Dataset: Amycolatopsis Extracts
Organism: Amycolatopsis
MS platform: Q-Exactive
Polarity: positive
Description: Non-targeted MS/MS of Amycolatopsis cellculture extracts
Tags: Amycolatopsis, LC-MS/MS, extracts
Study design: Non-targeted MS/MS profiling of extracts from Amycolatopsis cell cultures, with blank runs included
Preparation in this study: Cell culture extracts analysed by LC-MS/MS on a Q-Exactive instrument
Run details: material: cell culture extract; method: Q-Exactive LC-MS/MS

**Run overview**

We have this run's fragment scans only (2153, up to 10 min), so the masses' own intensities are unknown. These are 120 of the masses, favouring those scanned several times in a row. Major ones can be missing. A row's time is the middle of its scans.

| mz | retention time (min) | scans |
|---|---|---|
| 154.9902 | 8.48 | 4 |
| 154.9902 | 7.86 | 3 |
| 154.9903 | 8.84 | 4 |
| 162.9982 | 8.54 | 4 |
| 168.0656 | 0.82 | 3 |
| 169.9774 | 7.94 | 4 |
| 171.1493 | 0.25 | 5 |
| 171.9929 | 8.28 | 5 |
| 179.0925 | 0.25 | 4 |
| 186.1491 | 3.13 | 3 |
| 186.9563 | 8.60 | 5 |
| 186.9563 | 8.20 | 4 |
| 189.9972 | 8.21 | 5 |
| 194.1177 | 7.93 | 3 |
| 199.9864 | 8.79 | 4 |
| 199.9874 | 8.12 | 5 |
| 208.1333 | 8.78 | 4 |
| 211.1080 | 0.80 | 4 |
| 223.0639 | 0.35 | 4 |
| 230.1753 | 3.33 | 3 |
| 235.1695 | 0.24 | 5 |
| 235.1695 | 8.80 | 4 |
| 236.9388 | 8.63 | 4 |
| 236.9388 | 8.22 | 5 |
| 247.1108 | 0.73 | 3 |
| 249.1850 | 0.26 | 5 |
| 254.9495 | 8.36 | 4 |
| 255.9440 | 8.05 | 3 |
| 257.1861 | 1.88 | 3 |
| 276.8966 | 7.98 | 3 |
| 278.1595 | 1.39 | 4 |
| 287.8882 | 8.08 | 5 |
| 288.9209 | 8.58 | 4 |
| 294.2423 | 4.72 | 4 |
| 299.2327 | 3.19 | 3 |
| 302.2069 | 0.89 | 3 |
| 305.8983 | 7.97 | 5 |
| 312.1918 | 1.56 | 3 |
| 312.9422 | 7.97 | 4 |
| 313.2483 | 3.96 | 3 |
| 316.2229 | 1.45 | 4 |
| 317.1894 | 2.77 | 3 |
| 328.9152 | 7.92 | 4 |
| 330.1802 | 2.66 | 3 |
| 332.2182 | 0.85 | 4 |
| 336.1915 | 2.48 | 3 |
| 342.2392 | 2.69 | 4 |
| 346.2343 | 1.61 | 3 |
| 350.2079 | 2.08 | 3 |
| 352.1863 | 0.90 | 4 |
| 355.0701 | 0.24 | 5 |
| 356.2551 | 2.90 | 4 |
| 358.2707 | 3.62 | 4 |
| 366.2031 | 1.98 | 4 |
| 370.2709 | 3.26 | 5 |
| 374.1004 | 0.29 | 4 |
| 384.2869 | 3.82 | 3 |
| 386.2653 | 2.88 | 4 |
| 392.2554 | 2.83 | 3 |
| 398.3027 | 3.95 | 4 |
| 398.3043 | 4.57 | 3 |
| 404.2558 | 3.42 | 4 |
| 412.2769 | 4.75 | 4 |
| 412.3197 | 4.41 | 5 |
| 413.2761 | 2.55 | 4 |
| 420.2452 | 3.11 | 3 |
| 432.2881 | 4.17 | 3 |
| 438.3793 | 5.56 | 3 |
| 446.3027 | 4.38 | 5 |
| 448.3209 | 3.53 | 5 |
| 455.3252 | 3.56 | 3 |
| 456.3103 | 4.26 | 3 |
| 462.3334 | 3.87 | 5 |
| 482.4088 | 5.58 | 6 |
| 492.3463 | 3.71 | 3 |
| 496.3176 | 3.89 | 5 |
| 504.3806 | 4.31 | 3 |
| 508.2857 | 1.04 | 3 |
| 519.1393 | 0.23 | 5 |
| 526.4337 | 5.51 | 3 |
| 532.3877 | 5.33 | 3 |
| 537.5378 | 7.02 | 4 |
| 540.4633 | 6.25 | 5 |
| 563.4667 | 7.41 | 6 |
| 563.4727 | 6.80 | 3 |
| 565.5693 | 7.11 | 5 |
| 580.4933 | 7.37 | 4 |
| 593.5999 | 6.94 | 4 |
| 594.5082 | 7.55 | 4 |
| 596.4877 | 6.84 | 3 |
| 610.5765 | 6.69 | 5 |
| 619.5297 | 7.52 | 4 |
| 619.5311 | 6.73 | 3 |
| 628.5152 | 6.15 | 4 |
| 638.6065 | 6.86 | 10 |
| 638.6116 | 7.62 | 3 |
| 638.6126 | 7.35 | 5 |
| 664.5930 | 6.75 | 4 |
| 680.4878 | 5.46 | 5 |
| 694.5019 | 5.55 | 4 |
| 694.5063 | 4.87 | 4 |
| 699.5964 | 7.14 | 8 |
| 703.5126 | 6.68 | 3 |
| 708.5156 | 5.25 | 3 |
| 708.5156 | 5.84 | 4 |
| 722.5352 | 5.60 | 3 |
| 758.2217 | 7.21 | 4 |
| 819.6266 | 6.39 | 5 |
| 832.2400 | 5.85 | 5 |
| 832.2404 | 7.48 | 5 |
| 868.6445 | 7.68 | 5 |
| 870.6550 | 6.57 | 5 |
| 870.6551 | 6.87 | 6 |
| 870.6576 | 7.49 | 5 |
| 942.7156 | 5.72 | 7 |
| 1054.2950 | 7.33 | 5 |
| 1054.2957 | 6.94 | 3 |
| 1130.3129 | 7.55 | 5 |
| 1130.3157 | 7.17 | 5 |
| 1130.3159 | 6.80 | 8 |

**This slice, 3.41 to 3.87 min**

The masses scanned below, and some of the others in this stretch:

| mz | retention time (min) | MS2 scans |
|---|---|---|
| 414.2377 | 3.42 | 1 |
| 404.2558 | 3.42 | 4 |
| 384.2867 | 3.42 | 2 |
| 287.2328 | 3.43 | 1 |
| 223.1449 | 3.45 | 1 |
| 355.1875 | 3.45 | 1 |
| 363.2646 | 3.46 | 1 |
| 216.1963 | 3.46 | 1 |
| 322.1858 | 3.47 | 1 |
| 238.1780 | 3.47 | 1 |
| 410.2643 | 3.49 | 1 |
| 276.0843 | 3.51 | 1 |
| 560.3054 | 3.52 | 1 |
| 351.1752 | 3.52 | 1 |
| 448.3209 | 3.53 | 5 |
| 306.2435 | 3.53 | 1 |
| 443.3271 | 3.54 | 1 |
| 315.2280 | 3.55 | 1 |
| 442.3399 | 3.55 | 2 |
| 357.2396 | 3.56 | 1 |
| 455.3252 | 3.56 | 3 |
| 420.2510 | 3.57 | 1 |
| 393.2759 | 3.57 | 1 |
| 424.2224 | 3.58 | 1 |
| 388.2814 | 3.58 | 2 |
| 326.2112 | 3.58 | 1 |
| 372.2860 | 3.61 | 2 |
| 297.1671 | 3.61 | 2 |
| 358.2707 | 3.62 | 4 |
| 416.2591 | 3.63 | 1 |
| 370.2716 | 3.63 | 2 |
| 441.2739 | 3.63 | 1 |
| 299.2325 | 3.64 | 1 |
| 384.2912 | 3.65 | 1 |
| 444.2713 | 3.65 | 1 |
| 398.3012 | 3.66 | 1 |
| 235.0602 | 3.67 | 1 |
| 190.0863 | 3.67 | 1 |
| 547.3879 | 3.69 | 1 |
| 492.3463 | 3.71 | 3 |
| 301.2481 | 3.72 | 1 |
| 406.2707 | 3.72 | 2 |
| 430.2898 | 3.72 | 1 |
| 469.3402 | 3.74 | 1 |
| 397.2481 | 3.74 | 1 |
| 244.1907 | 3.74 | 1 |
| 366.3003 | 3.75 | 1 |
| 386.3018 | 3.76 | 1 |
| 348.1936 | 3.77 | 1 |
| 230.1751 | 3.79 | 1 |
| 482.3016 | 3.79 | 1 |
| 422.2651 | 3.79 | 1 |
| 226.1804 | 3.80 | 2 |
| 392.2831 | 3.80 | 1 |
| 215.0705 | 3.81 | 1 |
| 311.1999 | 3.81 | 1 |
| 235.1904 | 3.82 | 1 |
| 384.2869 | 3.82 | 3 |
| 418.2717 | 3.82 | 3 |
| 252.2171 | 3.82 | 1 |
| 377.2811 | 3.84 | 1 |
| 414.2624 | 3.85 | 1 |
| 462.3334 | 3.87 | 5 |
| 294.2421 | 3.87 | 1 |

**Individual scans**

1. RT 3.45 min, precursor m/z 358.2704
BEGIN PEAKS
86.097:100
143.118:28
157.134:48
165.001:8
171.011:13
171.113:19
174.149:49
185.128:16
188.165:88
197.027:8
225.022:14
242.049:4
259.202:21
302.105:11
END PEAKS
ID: C18H36N3O4+; most likely C18H35N3O4 as [M+H]+. No structure assigned.
Fragment ions:
- 86.097 C5H12N+
- 143.118 C7H15N2O+
- 157.134 C8H17N2O+
- 171.113 C8H15N2O2+
- 174.149 C9H20NO2+
- 185.128 C9H17N2O2+
- 188.165 C10H22NO2+
- 259.202 C13H27N2O3+

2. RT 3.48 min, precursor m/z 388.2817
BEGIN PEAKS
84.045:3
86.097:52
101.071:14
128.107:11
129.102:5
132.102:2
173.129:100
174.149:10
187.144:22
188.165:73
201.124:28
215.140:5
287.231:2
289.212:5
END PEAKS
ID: Candidate ion formulas, none certain: C19H38N3O5+, score 0.78. The first would be C19H37N3O5 as [M+H]+. If C19H38N3O5+: fragment formulas: 289.212 C14H29N2O4+, 215.140 C10H19N2O3+, 201.124 C9H17N2O3+, 188.165 C10H22NO2+, 187.144 C9H19N2O2+, 174.149 C9H20NO2+, 173.129 C8H17N2O2+, 129.102 C6H13N2O+, 128.107 C7H14NO+, 101.071 C4H9N2O+, 86.097 C5H12N+. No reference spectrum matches.

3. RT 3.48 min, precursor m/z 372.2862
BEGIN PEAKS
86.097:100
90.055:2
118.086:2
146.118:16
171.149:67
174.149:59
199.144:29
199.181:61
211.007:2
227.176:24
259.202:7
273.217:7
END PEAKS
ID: C19H38N3O4+; most likely C19H37N3O4 as [M+H]+. No structure assigned.
Fragment ions:
- 86.097 C5H12N+
- 146.118 C7H16NO2+
- 171.149 C9H19N2O+
- 174.149 C9H20NO2+
- 199.144 C10H19N2O2+
- 199.181 C11H23N2O+
- 227.176 C12H23N2O2+
- 259.202 C13H27N2O3+
- 273.217 C14H29N2O3+

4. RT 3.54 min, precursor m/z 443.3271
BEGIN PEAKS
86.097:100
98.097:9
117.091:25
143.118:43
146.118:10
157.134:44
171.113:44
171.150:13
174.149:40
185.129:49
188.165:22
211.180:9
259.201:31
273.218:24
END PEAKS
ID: Best ion formula, uncertain: C27H43N2O3+.
Fragment ions:
- 86.097 C5H12N+
- 98.097 C6H12N+
- 117.091 C6H13O2+
- 143.118 C7H15N2O+
- 146.118 C7H16NO2+
- 157.134 C8H17N2O+
- 171.113 C8H15N2O2+
- 171.150 C9H19N2O+
- 174.149 C9H20NO2+
- 185.129 C9H17N2O2+
- 188.165 C10H22NO2+
- 211.180 C12H23N2O+
- 259.201 C13H27N2O3+
- 273.218 C14H29N2O3+

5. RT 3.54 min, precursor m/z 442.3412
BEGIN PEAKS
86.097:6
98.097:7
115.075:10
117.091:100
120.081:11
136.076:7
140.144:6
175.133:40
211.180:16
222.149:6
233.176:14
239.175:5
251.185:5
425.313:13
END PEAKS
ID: Fragments with one fitting formula: 140.144 C9H18N+, 136.076 C8H10NO+, 120.081 C8H10N+, 117.091 C6H13O2+, 98.097 C6H12N+, 86.097 C5H12N+. No formula scored well. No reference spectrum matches.

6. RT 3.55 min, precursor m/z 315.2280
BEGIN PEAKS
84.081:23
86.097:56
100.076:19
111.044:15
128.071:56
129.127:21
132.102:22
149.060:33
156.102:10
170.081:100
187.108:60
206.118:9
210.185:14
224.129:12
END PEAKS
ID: Best ion formula, uncertain: C16H31N2O4+.
Fragment ions:
- 84.081 C5H10N+
- 86.097 C5H12N+
- 100.076 C5H10NO+
- 111.044 C6H7O2+
- 128.071 C6H10NO2+
- 129.127 C8H17O+
- 132.102 C6H14NO2+
- 149.060 C9H9O2+
- 156.102 C8H14NO2+
- 170.081 C8H12NO3+
- 187.108 C8H15N2O3+
- 210.185 C13H24NO+

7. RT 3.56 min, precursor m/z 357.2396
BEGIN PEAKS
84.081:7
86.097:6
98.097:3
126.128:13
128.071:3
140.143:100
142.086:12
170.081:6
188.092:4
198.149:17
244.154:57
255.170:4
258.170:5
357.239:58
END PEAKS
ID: Best ion formula, uncertain: C21H34NaO3+. This ion alone may not settle the call. Much of the strong signal is not assigned to this ion.

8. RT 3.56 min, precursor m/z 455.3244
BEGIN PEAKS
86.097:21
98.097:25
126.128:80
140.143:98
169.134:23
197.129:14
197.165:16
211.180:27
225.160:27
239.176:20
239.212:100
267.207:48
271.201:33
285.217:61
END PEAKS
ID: Fragments with one fitting formula: 140.143 C9H18N+, 126.128 C8H16N+, 98.097 C6H12N+, 86.097 C5H12N+. Often a marker: 86.097 (leucine or isoleucine immonium); isomers are possible. No formula scored well. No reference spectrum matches.

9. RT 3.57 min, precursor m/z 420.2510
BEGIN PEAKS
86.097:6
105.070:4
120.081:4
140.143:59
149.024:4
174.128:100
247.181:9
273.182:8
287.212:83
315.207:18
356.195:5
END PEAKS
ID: Fragments with one fitting formula: 174.128 C12H16N+, 140.143 C9H18N+, 86.097 C5H12N+. No formula scored well. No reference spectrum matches.

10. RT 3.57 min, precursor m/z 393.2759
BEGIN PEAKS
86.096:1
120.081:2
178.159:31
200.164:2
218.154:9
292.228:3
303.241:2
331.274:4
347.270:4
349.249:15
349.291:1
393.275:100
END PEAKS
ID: Best ion formula, uncertain: C22H37N2O4+.
Fragment ions:
- 120.081 C8H10N+
- 178.159 C12H20N+
- 200.164 C11H22NO2+
- 218.154 C14H20NO+
- 292.228 C18H30NO2+
- 331.274 C21H35N2O+
- 347.270 C21H35N2O2+
- 349.249 C20H33N2O3+
- 393.275 C22H37N2O4+ (precursor)

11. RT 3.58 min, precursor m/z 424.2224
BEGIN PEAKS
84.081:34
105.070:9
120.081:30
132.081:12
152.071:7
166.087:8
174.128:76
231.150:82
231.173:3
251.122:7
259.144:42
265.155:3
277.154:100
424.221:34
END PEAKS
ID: Composition C24H30N3O4+; not identified further.
Fragment ions:
- 84.081 C5H10N+
- 105.070 C8H9+
- 120.081 C8H10N+
- 132.081 C9H10N+
- 152.071 C8H10NO2+
- 166.087 C9H12NO2+
- 174.128 C12H16N+
- 231.150 C14H19N2O+
- 259.144 C15H19N2O2+
- 277.154 C15H21N2O3+
- 424.221 C24H30N3O4+ (precursor)

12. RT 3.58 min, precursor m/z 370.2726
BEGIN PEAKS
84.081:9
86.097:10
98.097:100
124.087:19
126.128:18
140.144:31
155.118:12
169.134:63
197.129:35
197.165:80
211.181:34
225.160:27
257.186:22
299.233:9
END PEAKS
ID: Fragments with one fitting formula: 169.134 C9H17N2O+, 155.118 C8H15N2O+, 140.144 C9H18N+, 126.128 C8H16N+, 98.097 C6H12N+, 86.097 C5H12N+, 84.081 C5H10N+. No formula scored well. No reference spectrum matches.

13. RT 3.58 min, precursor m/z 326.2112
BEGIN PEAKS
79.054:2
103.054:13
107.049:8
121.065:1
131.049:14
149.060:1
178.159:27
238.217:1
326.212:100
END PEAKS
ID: Composition C21H28NO2+; not identified further.
Fragment ions:
- 79.054 C6H7+
- 103.054 C8H7+
- 107.049 C7H7O+
- 131.049 C9H7O+
- 149.060 C9H9O2+
- 178.159 C12H20N+
- 326.212 C21H28NO2+ (precursor)

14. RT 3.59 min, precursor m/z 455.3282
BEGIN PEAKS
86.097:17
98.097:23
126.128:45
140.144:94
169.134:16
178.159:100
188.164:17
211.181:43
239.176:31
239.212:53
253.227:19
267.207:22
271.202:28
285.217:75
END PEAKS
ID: Fragments with one fitting formula: 169.134 C9H17N2O+, 140.144 C9H18N+, 126.128 C8H16N+, 98.097 C6H12N+, 86.097 C5H12N+. Often a marker: 86.097 (leucine or isoleucine immonium); isomers are possible. Candidate ion formulas, none certain: C28H43N2O3+, score 0.30. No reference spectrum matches.

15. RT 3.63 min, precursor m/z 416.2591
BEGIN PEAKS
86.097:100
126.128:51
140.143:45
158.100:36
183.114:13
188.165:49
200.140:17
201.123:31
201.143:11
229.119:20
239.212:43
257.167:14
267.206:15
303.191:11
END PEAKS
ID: Fragments with one fitting formula: 140.143 C9H18N+, 126.128 C8H16N+, 86.097 C5H12N+. Often a marker: 86.097 (leucine or isoleucine immonium); isomers are possible. No formula scored well. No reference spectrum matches.

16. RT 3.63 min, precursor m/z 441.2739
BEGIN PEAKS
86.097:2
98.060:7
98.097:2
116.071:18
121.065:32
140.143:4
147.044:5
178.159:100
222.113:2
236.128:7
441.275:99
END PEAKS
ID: Best ion formula, uncertain: C26H37N2O4+.
Ranked candidates for C26H36N2O4 [M+H]+:
- CC(C)c1cccc(C(C)C)c1NC(=O)C(Cc1ccc(O)cc1)N(C(=O)O)C(C)(C)C: 0.35
- other: 0.65
Fragment ions:
- 98.060 C5H8NO+
- 116.071 C5H10NO2+
- 121.065 C8H9O+
- 140.143 C9H18N+
- 147.044 C9H7O2+
- 178.159 C12H20N+
- 236.128 C13H18NO3+
- 441.275 C26H37N2O4+ (precursor)

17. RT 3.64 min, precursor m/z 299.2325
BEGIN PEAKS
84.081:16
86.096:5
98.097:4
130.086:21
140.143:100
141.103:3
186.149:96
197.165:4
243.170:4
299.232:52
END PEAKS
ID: Candidate ion formulas, none certain: C16H31N2O3+, score 0.89. The first would be C16H30N2O3 as [M+H]+. If C16H31N2O3+: peaks explained: 243.170 C12H23N2O3+, 197.165 C11H21N2O+, 186.149 C10H20NO2+, 140.143 C9H18N+, 130.086 C6H12NO2+, 86.096 C5H12N+, 84.081 C5H10N+. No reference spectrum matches.

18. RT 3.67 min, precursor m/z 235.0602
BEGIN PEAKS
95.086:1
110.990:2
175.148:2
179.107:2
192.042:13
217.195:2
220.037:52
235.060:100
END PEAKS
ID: Best ion formula, uncertain: C12H11O5+.
Ranked candidates for C12H10O5 [M+H]+:
- 8-methoxy-6-methyl-4-oxochromene-2-carboxylic acid, COc1cc(C)cc2c(=O)cc(C(=O)O)oc12: 0.08
- 8-hydroxy-5,6-dimethoxynaphthalene-1,4-dione, COc1cc(O)c2c(c1OC)C(=O)C=CC2=O: 0.07
- 7-hydroxy-5-methoxy-2-methyl-4-oxochromene-3-carbaldehyde, COc1cc(O)cc2oc(C)c(C=O)c(=O)c12: 0.04
- 5-hydroxy-6,7-dimethoxynaphthalene-1,4-dione, COc1cc2c(c(O)c1OC)C(=O)C=CC2=O: 0.03
- other: 0.78
Fragment ions:
- 192.042 C10H8O4+•
- 220.037 C11H8O5+•
- 235.060 C12H11O5+ (precursor)

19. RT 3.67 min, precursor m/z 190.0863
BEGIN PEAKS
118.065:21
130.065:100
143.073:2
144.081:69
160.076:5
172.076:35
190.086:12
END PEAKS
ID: Level 3: related to the [M+H]+ ion of Indolelactic acid, O=C(O)C(O)Cc1c[nH]c2ccccc12, with -O (-15.9949 Da). Formula C11H11NO2, [M+H]+. Treat the relationship as a lead only.
Fragment ions:
- 118.065 C8H8N+
- 130.065 C9H8N+
- 144.081 C10H10N+
- 160.076 C10H10NO+
- 172.076 C11H10NO+
- 190.086 C11H12NO2+ (precursor)

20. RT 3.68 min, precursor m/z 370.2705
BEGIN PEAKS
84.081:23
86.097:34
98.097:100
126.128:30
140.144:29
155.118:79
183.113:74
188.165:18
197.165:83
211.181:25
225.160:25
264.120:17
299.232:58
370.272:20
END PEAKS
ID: Fragments with one fitting formula: 155.118 C8H15N2O+, 140.144 C9H18N+, 126.128 C8H16N+, 98.097 C6H12N+, 86.097 C5H12N+, 84.081 C5H10N+. Often a marker: 86.097 (leucine or isoleucine immonium), 84.081 (lysine or pipecolate immonium); isomers are possible. Candidate ion formulas, none certain: C19H36N3O4+, score 0.44. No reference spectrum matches.

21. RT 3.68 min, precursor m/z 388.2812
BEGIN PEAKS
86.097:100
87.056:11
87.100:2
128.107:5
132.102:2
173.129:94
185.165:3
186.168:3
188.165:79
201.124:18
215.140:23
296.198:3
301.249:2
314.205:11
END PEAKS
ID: Fragments with one fitting formula: 87.056 C3H7N2O+, 86.097 C5H12N+. Often a marker: 86.097 (leucine or isoleucine immonium); isomers are possible. Candidate ion formulas, none certain: C19H38N3O5+, score 0.37. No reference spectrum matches.

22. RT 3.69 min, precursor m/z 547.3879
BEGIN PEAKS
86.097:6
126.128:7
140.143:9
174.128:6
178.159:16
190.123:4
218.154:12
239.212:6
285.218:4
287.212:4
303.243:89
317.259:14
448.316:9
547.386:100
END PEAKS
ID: Fragments with one fitting formula: 174.128 C12H16N+, 140.143 C9H18N+, 126.128 C8H16N+, 86.097 C5H12N+. No formula scored well. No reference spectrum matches.

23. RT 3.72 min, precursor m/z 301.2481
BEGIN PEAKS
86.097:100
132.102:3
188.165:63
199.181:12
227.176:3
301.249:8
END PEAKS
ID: C16H33N2O3+; most likely C16H32N2O3 as [M+H]+. No structure assigned.
Ranked candidates for C16H32N2O3 [M+H]+:
- CCCCOC(=O)C(CC(C)C)NC(=O)C(N)CC(C)C (in silico): 0.15
- other: 0.85
Fragment ions:
- 86.097 C5H12N+
- 188.165 C10H22NO2+
- 199.181 C11H23N2O+
- 301.249 C16H33N2O3+ (precursor)

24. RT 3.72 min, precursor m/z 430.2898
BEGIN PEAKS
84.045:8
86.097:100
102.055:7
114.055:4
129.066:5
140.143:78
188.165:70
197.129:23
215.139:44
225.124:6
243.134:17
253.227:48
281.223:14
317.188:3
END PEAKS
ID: C21H40N3O6+; most likely C21H39N3O6 as [M+H]+. No structure assigned. Likely class: Polypeptides.
Fragment ions:
- 84.045 C4H6NO+
- 86.097 C5H12N+
- 102.055 C4H8NO2+
- 114.055 C5H8NO2+
- 129.066 C5H9N2O2+
- 140.143 C9H18N+
- 188.165 C10H22NO2+
- 197.129 C10H17N2O2+
- 215.139 C10H19N2O3+
- 225.124 C11H17N2O3+
- 243.134 C11H19N2O4+
- 253.227 C15H29N2O+
- 281.223 C16H29N2O2+

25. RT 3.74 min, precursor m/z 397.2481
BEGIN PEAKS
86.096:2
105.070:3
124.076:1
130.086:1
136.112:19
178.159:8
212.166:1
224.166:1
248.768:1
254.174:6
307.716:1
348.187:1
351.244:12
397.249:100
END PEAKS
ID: Best ion formula, uncertain: C24H33N2O3+.
Ranked candidates for C24H32N2O3 [M+H]+:
- CC(C)c1cccc(C(C)C)c1NC(=O)NCC1(Cc2ccccc2)OCCO1: 0.12
- C=CCC1C=C(C)CC(CC=C)N1C(=O)CCC1(Cc2ccco2)CCC(=O)N1: 0.05
- other: 0.83
Fragment ions:
- 86.096 C5H12N+
- 105.070 C8H9+
- 124.076 C7H10NO+
- 130.086 C6H12NO2+
- 136.112 C9H14N+
- 178.159 C12H20N+
- 212.166 C12H22NO2+
- 224.166 C13H22NO2+
- 351.244 C23H31N2O+
- 397.249 C24H33N2O3+ (precursor)

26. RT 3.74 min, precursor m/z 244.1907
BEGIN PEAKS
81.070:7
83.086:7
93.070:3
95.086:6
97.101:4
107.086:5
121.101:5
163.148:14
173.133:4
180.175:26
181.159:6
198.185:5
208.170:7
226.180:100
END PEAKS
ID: C13H26NO3+; most likely C13H25NO3 as [M+H]+. No structure assigned.
Ranked candidates for C13H25NO3 [M+H]+:
- 13-amino-13-oxotridecanoic acid, NC(=O)CCCCCCCCCCCC(=O)O (in silico): 0.21
- other: 0.79
Fragment ions:
- 81.070 C6H9+
- 83.086 C6H11+
- 95.086 C7H11+
- 97.101 C7H13+
- 107.086 C8H11+
- 121.101 C9H13+
- 163.148 C12H19+
- 180.175 C12H22N+
- 181.159 C12H21O+
- 198.185 C12H24NO+
- 208.170 C13H22NO+
- 226.180 C13H24NO2+

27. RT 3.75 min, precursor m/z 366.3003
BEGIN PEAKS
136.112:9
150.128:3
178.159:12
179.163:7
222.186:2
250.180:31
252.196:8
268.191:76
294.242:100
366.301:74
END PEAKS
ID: Composition C22H40NO3+; not identified further.
Fragment ions:
- 136.112 C9H14N+
- 178.159 C12H20N+
- 250.180 C15H24NO2+
- 252.196 C15H26NO2+
- 268.191 C15H26NO3+
- 294.242 C18H32NO2+
- 366.301 C22H40NO3+ (precursor)

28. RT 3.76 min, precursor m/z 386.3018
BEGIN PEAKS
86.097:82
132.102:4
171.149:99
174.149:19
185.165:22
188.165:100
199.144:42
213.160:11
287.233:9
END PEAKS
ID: C20H40N3O4+; most likely C20H39N3O4 as [M+H]+. No structure assigned.
Fragment ions:
- 86.097 C5H12N+
- 171.149 C9H19N2O+
- 174.149 C9H20NO2+
- 185.165 C10H21N2O+
- 188.165 C10H22NO2+
- 199.144 C10H19N2O2+
- 213.160 C11H21N2O2+
- 287.233 C15H31N2O3+

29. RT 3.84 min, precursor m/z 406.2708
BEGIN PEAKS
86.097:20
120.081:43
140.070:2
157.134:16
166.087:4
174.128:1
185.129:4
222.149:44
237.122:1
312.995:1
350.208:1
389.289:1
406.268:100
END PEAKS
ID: Candidate ion formulas, none certain: C22H36N3O4+, score 0.74. The first would be C22H35N3O4 as [M+H]+. If C22H36N3O4+: assigned product ions: 222.149 C13H20NO2+, 185.129 C9H17N2O2+, 166.087 C9H12NO2+, 157.134 C8H17N2O+, 140.070 C7H10NO2+, 120.081 C8H10N+, 86.097 C5H12N+. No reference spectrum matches.

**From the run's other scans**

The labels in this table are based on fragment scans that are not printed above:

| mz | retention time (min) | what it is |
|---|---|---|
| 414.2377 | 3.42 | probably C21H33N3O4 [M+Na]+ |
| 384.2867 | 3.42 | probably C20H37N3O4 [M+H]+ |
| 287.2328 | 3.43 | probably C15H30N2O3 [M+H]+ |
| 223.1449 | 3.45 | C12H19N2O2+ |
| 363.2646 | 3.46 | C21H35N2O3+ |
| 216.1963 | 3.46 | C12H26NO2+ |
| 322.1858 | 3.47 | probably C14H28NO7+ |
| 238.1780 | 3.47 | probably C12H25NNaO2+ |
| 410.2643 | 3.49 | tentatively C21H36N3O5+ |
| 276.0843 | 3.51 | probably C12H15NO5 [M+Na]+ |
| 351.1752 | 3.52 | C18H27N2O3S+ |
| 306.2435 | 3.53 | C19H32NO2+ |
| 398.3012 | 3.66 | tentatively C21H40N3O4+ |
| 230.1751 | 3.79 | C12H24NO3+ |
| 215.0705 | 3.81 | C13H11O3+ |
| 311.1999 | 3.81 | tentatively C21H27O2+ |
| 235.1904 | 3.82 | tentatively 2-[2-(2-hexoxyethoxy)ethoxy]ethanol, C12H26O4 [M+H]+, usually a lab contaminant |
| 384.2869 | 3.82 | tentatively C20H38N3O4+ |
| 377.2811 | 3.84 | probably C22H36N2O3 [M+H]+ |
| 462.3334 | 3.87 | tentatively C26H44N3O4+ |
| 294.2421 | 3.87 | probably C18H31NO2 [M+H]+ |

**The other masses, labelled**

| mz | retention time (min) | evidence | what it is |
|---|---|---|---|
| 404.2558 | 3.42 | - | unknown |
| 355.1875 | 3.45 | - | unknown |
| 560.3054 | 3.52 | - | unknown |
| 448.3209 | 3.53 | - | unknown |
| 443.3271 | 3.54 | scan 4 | tentatively C27H43N2O3+ |
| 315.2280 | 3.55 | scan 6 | tentatively C16H31N2O4+ |
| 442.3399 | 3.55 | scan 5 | unknown |
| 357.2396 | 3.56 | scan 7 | tentatively C21H34NaO3+ (the spectrum may be mixed) |
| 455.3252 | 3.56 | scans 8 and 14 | unknown |
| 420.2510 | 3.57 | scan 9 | unknown |
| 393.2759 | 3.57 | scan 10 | tentatively C22H37N2O4+ |
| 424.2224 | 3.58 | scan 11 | C24H30N3O4+ |
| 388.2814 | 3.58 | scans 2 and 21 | unknown |
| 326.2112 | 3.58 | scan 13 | C21H28NO2+ |
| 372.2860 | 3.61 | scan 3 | probably C19H37N3O4 [M+H]+ |
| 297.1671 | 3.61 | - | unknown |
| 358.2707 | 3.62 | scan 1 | probably C18H35N3O4 [M+H]+ |
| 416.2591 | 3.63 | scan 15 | unknown |
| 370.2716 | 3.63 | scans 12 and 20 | unknown |
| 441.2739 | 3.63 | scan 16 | tentatively C26H37N2O4+ |
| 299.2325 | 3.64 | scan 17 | unknown |
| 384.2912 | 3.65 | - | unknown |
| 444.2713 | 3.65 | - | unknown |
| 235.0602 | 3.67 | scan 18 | tentatively C12H11O5+ |
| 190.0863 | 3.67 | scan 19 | probably C11H11NO2 [M+H]+ |
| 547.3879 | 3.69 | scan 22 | unknown |
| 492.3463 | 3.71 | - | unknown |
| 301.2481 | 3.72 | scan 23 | probably C16H32N2O3 [M+H]+ |
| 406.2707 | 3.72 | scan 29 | unknown |
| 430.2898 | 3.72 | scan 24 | probably C21H39N3O6 [M+H]+ |
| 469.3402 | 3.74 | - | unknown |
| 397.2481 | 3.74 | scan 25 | tentatively C24H33N2O3+ |
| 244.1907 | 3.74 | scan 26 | probably C13H25NO3 [M+H]+ |
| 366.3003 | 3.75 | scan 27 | C22H40NO3+ |
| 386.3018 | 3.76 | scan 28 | probably C20H39N3O4 [M+H]+ |
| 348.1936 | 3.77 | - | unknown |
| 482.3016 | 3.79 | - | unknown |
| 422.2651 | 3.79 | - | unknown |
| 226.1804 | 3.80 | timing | probably [M+H-H2O]+ of the molecule that gives 244.1907 (C13H25NO3) |
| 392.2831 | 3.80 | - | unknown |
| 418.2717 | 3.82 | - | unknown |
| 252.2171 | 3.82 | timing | probably [M+NH4]+ of the molecule that gives 235.1904 (tentatively 2-[2-(2-hexoxyethoxy)ethoxy]ethanol), usually a lab contaminant |
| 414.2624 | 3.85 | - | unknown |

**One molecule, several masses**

- At 3.74 min, 2 masses probably come from one molecule, C13H25NO3: 244.1907 [M+H]+ and 226.1804 [M+H-H2O]+.
- At 3.82 min, 2 masses probably come from one molecule, tentatively 2-[2-(2-hexoxyethoxy)ethoxy]ethanol (C12H26O4), usually a lab contaminant: 235.1904 [M+H]+ and 252.2171 [M+NH4]+.